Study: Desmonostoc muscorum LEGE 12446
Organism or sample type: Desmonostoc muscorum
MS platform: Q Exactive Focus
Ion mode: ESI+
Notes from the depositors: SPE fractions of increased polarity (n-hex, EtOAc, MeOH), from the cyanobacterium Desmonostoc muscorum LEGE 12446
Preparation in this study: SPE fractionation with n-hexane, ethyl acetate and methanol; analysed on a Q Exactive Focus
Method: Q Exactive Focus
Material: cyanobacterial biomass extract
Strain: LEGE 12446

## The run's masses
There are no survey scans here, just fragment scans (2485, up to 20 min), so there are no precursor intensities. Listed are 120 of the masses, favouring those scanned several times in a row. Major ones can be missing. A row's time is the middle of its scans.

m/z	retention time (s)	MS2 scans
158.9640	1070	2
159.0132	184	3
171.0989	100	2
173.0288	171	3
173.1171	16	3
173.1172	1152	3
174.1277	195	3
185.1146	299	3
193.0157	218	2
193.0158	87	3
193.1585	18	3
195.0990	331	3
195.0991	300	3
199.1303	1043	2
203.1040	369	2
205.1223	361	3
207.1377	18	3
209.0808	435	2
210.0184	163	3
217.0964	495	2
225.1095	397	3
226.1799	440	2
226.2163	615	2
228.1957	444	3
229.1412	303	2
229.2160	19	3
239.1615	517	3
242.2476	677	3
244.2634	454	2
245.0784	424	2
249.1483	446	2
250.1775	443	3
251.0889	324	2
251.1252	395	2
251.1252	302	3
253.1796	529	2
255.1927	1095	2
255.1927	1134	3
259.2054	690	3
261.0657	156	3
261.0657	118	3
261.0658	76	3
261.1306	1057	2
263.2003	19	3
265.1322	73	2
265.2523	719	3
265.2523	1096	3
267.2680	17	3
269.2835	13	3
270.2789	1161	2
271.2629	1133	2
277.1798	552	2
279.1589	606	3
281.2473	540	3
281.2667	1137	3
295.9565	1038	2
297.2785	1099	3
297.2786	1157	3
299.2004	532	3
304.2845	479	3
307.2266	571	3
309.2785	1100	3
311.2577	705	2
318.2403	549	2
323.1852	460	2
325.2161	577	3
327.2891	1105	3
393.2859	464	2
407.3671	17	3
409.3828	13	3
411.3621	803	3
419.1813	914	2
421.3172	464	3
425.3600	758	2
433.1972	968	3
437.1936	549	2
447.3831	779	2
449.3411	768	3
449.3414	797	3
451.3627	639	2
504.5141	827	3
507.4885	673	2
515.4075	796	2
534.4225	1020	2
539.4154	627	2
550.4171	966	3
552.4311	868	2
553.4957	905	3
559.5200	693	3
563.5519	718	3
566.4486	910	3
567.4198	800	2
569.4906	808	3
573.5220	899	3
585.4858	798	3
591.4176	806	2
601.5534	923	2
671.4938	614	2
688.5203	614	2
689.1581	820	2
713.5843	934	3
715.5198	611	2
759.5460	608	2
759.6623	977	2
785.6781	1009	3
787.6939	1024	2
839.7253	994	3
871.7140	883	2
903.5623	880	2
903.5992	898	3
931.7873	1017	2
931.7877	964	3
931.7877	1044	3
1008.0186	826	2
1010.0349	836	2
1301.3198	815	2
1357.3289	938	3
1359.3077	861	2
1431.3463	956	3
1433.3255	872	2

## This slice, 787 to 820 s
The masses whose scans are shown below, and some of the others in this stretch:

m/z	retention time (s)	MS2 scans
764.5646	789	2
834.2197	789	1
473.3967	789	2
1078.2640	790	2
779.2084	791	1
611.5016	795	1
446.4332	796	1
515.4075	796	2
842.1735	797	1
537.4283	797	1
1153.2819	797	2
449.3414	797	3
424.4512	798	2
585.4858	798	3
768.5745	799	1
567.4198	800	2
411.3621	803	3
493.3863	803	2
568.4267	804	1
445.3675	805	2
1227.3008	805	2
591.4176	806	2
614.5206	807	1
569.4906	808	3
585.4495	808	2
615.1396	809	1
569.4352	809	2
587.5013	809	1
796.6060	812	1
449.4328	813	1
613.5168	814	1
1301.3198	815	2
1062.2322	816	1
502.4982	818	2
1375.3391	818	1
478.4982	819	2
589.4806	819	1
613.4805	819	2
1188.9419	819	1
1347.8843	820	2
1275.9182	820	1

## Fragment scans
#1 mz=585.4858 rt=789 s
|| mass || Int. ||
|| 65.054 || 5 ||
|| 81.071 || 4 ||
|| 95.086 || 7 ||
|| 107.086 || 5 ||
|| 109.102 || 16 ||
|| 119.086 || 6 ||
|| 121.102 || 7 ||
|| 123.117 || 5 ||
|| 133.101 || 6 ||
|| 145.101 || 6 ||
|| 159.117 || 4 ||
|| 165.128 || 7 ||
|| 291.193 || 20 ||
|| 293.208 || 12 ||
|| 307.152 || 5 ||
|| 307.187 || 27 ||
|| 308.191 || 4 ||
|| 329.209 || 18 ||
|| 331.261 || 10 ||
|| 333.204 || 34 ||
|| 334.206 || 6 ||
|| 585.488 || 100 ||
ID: Small ions: 123.117 C9H15+, 121.102 C9H13+, 119.086 C9H11+, 109.102 C8H13+, 95.086 C7H11+.

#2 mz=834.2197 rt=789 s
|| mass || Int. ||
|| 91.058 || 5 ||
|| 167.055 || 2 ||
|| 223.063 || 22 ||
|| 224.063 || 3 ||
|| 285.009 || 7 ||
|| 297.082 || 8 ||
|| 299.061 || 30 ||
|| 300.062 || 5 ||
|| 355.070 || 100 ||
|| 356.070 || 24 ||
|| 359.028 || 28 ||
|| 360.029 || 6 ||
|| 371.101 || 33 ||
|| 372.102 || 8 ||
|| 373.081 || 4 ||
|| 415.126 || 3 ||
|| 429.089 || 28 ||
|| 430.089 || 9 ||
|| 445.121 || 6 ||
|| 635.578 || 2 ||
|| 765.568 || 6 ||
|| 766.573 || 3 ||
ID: Reads as siloxane background ion. (p = 0.95)

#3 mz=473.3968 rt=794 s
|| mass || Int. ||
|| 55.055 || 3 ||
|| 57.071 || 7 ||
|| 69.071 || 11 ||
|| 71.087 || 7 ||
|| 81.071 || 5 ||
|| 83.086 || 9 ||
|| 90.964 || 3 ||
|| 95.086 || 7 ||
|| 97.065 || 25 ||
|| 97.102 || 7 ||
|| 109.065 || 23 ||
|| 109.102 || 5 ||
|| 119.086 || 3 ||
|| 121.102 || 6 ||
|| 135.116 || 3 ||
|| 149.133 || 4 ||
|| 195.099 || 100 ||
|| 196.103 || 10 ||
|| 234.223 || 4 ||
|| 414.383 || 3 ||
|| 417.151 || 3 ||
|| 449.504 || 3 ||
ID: Small ions: 109.065 C7H9O+, 97.065 C6H9O+, 95.086 C7H11+, 83.086 C6H11+, 69.071 C5H9+.

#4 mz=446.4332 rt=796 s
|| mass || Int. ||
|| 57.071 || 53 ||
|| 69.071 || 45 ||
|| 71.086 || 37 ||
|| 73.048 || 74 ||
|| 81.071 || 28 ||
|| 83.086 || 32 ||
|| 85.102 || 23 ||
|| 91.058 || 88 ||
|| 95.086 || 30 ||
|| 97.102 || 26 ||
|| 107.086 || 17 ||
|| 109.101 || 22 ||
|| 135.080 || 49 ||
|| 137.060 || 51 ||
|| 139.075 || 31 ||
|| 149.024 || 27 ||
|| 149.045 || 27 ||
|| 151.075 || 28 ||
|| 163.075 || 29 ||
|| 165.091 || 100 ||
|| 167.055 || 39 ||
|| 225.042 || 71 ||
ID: Composition C28H57NNaO+; not identified further. This ion alone may not settle the call. Much of the strong signal is not assigned to this ion.

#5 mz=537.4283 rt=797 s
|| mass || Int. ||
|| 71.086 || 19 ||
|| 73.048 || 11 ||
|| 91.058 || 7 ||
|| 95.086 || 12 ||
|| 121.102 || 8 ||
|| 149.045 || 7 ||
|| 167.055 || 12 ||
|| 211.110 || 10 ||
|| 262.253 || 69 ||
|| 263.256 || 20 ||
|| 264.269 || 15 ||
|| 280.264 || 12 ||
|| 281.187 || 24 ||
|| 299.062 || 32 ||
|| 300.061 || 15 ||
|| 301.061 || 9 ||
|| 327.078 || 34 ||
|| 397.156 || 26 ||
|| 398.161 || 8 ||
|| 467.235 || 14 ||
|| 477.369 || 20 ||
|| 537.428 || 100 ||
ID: Small ions: 149.045 C5H9O5+, 121.102 C9H13+, 95.086 C7H11+, 71.086 C5H11+.

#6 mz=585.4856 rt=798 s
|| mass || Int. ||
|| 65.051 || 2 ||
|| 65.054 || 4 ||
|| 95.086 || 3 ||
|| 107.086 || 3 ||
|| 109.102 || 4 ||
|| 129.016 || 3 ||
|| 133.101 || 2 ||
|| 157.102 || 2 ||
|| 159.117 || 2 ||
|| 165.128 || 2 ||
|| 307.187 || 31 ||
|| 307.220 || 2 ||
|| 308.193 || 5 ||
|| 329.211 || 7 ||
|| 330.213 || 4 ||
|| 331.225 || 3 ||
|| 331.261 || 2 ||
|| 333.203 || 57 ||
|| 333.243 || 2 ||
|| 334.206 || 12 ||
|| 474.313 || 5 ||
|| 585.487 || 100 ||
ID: Best ion formula, uncertain: C36H66NaO4+. This ion alone may not settle the call.

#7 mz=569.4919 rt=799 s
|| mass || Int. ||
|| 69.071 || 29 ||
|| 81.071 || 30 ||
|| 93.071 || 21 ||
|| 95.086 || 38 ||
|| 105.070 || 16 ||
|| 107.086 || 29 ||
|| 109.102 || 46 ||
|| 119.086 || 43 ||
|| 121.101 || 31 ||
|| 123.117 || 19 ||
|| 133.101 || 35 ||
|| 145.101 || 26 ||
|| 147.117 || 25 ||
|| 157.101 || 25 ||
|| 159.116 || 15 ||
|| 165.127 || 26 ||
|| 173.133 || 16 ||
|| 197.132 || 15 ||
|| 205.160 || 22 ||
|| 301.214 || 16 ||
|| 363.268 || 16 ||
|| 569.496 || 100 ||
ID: Tentative formulas, best first: C38H65O3+ 0.66. If right, neutral C38H64O3, [M+H]+. Assuming C38H65O3+: peaks explained: 119.086 C9H11+, 109.102 C8H13+, 95.086 C7H11+.

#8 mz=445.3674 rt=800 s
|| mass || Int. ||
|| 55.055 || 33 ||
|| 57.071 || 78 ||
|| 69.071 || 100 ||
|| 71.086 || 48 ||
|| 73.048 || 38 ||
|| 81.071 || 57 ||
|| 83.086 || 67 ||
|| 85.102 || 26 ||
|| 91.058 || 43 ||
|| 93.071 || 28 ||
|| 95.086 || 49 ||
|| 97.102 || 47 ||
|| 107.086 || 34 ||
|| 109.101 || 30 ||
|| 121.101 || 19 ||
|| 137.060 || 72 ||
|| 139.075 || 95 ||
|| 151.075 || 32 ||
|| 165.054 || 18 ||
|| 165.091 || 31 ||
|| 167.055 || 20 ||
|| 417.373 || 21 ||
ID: Fragment formulas: 139.075 C8H11O2+, 69.071 C5H9+. Composition C29H49O3+; not identified further. (p = 0.98).
Candidates for C29H48O3 [M+H]+, with the chance of each:
- CC(=CC(=O)c1c(C)c(O)c(C)c(C)c1O)CCCC(C)CCCC(C)CCCC(C)C, p=6%
- CC(=CCC1=C(C)C(=O)C2(C)OC2(C)C1=O)CCCC(C)CCCC(C)CCCC(C)C, p=3%
- Cc1c(C)c2c(c(C=O)c1O)CCC(C)(CCCC(C)CCCC(C)CCCC(C)C)O2, p=3%
- Cc1cc2c(c(C)c1O)C(=O)CC(C)(CCCC(C)CCCC(C)CCCCC(C)C)O2 (in silico), p=3%
- something else, p=85%

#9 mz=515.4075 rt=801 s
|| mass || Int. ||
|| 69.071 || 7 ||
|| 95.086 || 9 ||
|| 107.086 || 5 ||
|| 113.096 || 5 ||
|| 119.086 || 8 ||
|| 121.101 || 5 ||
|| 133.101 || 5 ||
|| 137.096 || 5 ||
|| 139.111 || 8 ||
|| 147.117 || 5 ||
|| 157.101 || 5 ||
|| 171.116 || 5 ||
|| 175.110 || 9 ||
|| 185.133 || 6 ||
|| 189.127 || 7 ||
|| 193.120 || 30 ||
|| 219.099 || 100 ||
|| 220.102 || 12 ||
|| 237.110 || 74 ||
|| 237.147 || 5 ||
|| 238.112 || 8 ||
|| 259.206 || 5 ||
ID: Small ions: 121.101 C9H13+, 95.086 C7H11+, 69.071 C5H9+.

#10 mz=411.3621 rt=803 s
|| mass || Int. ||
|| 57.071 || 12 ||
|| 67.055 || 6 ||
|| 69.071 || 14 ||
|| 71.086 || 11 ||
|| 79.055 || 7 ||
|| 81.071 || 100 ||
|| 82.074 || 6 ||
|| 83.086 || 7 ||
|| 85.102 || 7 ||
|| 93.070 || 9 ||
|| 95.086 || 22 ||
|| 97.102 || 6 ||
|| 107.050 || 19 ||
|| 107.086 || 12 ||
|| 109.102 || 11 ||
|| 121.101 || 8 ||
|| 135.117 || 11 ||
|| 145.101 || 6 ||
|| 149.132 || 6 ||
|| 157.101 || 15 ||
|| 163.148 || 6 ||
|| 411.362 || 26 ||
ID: Assigned product ions: 157.101 C12H13+, 107.050 C7H7O+, 95.086 C7H11+, 81.071 C6H9+. Likely formula C29H46O ([M+H]+, ion C29H47O+). (p = 0.80). Likely class: Steroids and steroid derivatives.
Candidates, with the chance of each:
- Stigmasta-3,5-dien-7-one, CCC(CCC(C)C1CCC2C3C(=O)C=C4C=CCCC4(C)C3CCC12C)C(C)C as [M+H]+, p=23%
- CCC(CCC(C)C1CCC2C3C(=O)C=C4CC(O)CCC4(C)C3CCC12C)C(C)C as [M+H-H2O]+, p=6%
- Stigmasta-4,6-dien-3-one, CCC(CCC(C)C1CCC2C3C=CC4=CC(=O)CCC4(C)C3CCC12C)C(C)C as [M+H]+, p=4%
- something else, p=67%

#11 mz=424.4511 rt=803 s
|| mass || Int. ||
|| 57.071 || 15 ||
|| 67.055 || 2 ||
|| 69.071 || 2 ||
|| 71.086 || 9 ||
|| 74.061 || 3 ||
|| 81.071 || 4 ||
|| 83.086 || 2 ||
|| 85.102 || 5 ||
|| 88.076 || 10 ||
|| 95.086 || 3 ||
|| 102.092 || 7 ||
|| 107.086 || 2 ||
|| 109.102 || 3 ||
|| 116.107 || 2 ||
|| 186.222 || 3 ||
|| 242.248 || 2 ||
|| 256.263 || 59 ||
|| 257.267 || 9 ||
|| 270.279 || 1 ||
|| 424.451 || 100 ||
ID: Peaks explained: 88.076 C4H10NO+, 57.071 C4H9+. Likely formula C28H57NO ([M+H]+, ion C28H58NO+).

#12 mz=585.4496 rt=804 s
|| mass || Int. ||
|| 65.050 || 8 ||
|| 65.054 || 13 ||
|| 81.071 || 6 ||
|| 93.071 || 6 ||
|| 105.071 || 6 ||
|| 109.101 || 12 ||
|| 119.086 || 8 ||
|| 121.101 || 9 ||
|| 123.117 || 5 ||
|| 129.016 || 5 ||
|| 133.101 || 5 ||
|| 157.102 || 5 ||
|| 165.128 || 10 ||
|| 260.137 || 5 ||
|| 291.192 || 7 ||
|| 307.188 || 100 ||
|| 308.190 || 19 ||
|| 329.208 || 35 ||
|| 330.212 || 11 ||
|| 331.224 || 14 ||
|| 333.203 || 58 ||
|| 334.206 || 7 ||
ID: Small ions: 121.101 C9H13+, 119.086 C9H11+, 109.101 C8H13+, 93.071 C7H9+, 81.071 C6H9+.

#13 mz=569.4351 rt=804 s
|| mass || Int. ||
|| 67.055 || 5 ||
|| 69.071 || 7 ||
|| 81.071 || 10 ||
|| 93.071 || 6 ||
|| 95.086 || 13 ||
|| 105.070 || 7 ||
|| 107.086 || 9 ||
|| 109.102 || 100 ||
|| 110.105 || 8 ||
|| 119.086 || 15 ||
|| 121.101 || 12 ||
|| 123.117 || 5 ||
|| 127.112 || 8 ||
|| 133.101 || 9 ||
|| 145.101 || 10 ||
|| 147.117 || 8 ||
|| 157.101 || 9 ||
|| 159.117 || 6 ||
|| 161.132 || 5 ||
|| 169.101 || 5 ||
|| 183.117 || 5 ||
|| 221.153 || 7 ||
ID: Peaks explained: 119.086 C9H11+, 109.102 C8H13+, 95.086 C7H11+. Composition C40H57O2+; not identified further. (p = 1.00) Likely class: Prenol lipids.

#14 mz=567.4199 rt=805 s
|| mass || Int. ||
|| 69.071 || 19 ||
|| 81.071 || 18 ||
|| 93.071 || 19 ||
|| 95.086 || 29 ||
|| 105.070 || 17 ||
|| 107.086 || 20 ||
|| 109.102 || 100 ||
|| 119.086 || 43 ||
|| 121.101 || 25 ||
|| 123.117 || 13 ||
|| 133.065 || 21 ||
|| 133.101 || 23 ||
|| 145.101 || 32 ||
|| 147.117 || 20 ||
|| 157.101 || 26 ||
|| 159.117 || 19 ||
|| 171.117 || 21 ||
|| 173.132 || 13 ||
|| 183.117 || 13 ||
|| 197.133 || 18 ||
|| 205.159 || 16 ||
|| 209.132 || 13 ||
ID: Likely formula C40H54O2 ([M+H]+, ion C40H55O2+). (p = 0.83). Likely class: Prenol lipids.
Candidates for C40H54O2 [M+H]+, with the chance of each:
- Diatoxanthin, CC(C#CC1=C(C)CC(O)CC1(C)C)=CC=CC(C)=CC=CC=C(C)C=CC=C(C)C=CC1=C(C)CC(O)CC1(C)C, p=10%
- something else, p=90%

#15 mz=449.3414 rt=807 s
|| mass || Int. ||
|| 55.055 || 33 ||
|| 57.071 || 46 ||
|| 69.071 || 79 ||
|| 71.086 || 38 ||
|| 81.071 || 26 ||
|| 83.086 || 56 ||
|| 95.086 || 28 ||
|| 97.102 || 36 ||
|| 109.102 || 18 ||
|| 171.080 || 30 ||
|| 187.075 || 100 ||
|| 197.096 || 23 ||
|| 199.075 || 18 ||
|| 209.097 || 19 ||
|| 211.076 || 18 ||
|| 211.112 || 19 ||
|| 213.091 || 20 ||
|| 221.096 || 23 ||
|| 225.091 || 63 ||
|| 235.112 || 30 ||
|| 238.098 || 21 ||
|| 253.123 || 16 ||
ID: Assigned ions: 83.086 C6H11+, 69.071 C5H9+. Composition C31H45O2+; not identified further. (p = 0.91) Likely class: Prenol lipids.

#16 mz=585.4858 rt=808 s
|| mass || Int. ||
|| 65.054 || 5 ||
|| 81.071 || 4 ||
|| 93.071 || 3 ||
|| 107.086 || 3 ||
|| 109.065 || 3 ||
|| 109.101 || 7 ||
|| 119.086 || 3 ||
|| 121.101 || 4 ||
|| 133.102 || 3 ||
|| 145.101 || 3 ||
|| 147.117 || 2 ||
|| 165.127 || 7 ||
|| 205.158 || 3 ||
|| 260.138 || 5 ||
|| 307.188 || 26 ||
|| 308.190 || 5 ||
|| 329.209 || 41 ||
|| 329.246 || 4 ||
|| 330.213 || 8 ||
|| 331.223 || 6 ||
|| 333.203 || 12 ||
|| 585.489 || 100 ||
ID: Small ions: 121.101 C9H13+, 109.101 C8H13+, 107.086 C8H11+, 93.071 C7H9+, 81.071 C6H9+.

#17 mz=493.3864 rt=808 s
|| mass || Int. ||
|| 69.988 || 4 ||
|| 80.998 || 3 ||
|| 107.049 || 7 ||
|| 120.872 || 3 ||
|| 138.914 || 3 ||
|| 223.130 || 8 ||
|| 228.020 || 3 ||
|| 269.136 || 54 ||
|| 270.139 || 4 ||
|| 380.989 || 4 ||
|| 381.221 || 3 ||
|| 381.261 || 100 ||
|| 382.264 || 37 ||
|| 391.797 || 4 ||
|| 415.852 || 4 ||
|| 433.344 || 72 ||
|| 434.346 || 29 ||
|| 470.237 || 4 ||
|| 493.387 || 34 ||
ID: Best ion formula, uncertain: C28H54NaO5+. This scan alone may not settle the call.

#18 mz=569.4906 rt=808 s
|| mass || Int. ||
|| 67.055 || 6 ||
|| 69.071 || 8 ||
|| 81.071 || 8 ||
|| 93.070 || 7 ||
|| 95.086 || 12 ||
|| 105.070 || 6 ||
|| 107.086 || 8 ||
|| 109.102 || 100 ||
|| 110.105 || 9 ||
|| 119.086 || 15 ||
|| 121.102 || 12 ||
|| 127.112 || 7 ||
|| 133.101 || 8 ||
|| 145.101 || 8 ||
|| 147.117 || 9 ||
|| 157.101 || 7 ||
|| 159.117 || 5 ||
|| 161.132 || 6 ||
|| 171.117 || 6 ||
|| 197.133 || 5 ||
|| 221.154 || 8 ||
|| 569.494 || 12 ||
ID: Small ions: 121.102 C9H13+, 119.086 C9H11+, 109.102 C8H13+, 95.086 C7H11+, 81.071 C6H9+. Tentative formulas, best first: C38H65O3+ 0.22.

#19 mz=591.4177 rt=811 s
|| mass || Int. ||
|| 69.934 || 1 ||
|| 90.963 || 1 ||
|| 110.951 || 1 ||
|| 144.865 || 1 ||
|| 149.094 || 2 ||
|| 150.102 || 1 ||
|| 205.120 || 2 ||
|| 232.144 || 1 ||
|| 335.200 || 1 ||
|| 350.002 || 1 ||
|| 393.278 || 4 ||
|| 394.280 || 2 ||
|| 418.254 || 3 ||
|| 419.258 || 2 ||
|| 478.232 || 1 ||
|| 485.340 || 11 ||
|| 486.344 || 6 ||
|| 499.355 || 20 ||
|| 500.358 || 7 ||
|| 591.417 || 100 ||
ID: Composition C40H56NaO2+; not identified further. This ion alone may not settle the call.

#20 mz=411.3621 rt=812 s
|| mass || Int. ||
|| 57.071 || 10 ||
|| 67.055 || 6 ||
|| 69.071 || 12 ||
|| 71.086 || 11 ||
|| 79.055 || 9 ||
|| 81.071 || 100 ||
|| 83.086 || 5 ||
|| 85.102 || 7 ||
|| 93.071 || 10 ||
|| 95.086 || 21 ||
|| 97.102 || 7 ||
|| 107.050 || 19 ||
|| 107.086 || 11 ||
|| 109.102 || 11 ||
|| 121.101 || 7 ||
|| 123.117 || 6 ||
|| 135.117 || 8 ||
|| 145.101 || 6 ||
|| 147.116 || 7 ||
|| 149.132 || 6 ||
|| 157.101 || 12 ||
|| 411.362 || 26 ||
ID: Fragments: 157.101 C12H13+, 107.050 C7H7O+, 95.086 C7H11+, 81.071 C6H9+, 71.086 C5H11+, 69.071 C5H9+. Likely formula C29H46O ([M+H]+, ion C29H47O+). (p = 0.81). Likely class: Steroids and steroid derivatives.
Candidates, with the chance of each:
- Stigmasta-3,5-dien-7-one, CCC(CCC(C)C1CCC2C3C(=O)C=C4C=CCCC4(C)C3CCC12C)C(C)C as [M+H]+, p=23%
- CCC(CCC(C)C1CCC2C3C(=O)C=C4CC(O)CCC4(C)C3CCC12C)C(C)C as [M+H-H2O]+, p=6%
- Stigmasta-4,6-dien-3-one, CCC(CCC(C)C1CCC2C3C=CC4=CC(=O)CCC4(C)C3CCC12C)C(C)C as [M+H]+, p=4%
- something else, p=67%

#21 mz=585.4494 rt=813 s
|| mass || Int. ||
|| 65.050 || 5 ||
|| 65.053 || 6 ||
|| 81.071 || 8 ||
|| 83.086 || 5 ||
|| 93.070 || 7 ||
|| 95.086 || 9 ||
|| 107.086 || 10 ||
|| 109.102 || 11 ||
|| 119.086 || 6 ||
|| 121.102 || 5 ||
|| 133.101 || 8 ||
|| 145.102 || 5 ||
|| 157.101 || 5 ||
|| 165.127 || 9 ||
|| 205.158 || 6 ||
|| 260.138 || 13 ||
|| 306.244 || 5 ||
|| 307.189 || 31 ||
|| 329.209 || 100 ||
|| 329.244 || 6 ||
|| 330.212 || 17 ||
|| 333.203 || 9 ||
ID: Small ions: 133.101 C10H13+, 109.102 C8H13+, 107.086 C8H11+, 95.086 C7H11+, 81.071 C6H9+.

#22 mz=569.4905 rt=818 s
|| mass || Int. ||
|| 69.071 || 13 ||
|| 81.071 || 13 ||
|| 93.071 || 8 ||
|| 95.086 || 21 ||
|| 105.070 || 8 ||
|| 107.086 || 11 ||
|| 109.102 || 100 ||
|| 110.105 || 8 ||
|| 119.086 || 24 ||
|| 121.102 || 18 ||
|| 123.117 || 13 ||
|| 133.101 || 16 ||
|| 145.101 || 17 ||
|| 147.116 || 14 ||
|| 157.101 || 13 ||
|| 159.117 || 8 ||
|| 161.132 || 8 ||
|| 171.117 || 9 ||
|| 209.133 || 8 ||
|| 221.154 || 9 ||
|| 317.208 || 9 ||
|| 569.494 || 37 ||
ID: Small ions: 121.102 C9H13+, 119.086 C9H11+, 109.102 C8H13+, 95.086 C7H11+, 81.071 C6H9+. Tentative formulas, best first: C38H65O3+ 0.18.

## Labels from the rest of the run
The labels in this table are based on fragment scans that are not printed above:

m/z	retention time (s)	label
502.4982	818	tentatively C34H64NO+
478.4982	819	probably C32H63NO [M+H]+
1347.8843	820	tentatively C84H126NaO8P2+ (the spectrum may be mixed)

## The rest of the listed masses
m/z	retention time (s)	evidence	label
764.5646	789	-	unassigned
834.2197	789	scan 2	probably a siloxane background ion
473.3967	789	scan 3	unassigned
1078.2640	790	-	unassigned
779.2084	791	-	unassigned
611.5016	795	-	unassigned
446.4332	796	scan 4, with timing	probably [M+Na]+ of the molecule that gives 424.4512 (C28H57NO)
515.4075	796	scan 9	unassigned
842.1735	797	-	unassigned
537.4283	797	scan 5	unassigned
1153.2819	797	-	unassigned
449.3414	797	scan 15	C31H45O2+
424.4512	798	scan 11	probably C28H57NO [M+H]+
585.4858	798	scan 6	tentatively C36H66NaO4+
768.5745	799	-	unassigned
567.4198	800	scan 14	probably C40H54O2 [M+H]+
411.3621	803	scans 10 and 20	probably C29H46O [M+H]+
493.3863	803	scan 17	tentatively C28H54NaO5+
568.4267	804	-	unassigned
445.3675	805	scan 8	C29H49O3+
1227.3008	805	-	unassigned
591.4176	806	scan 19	probably C40H56NaO2+
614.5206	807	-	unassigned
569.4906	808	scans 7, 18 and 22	unassigned
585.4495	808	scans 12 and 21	unassigned
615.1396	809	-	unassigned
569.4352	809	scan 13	C40H57O2+
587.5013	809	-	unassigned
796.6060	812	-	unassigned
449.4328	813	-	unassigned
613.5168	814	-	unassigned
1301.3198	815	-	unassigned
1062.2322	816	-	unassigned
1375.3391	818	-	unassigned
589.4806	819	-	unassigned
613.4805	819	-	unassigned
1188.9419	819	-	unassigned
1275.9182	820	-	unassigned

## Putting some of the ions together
- At 798 s, 2 masses probably come from one molecule, C28H57NO: 424.4512 [M+H]+ and 446.4332 [M+Na]+.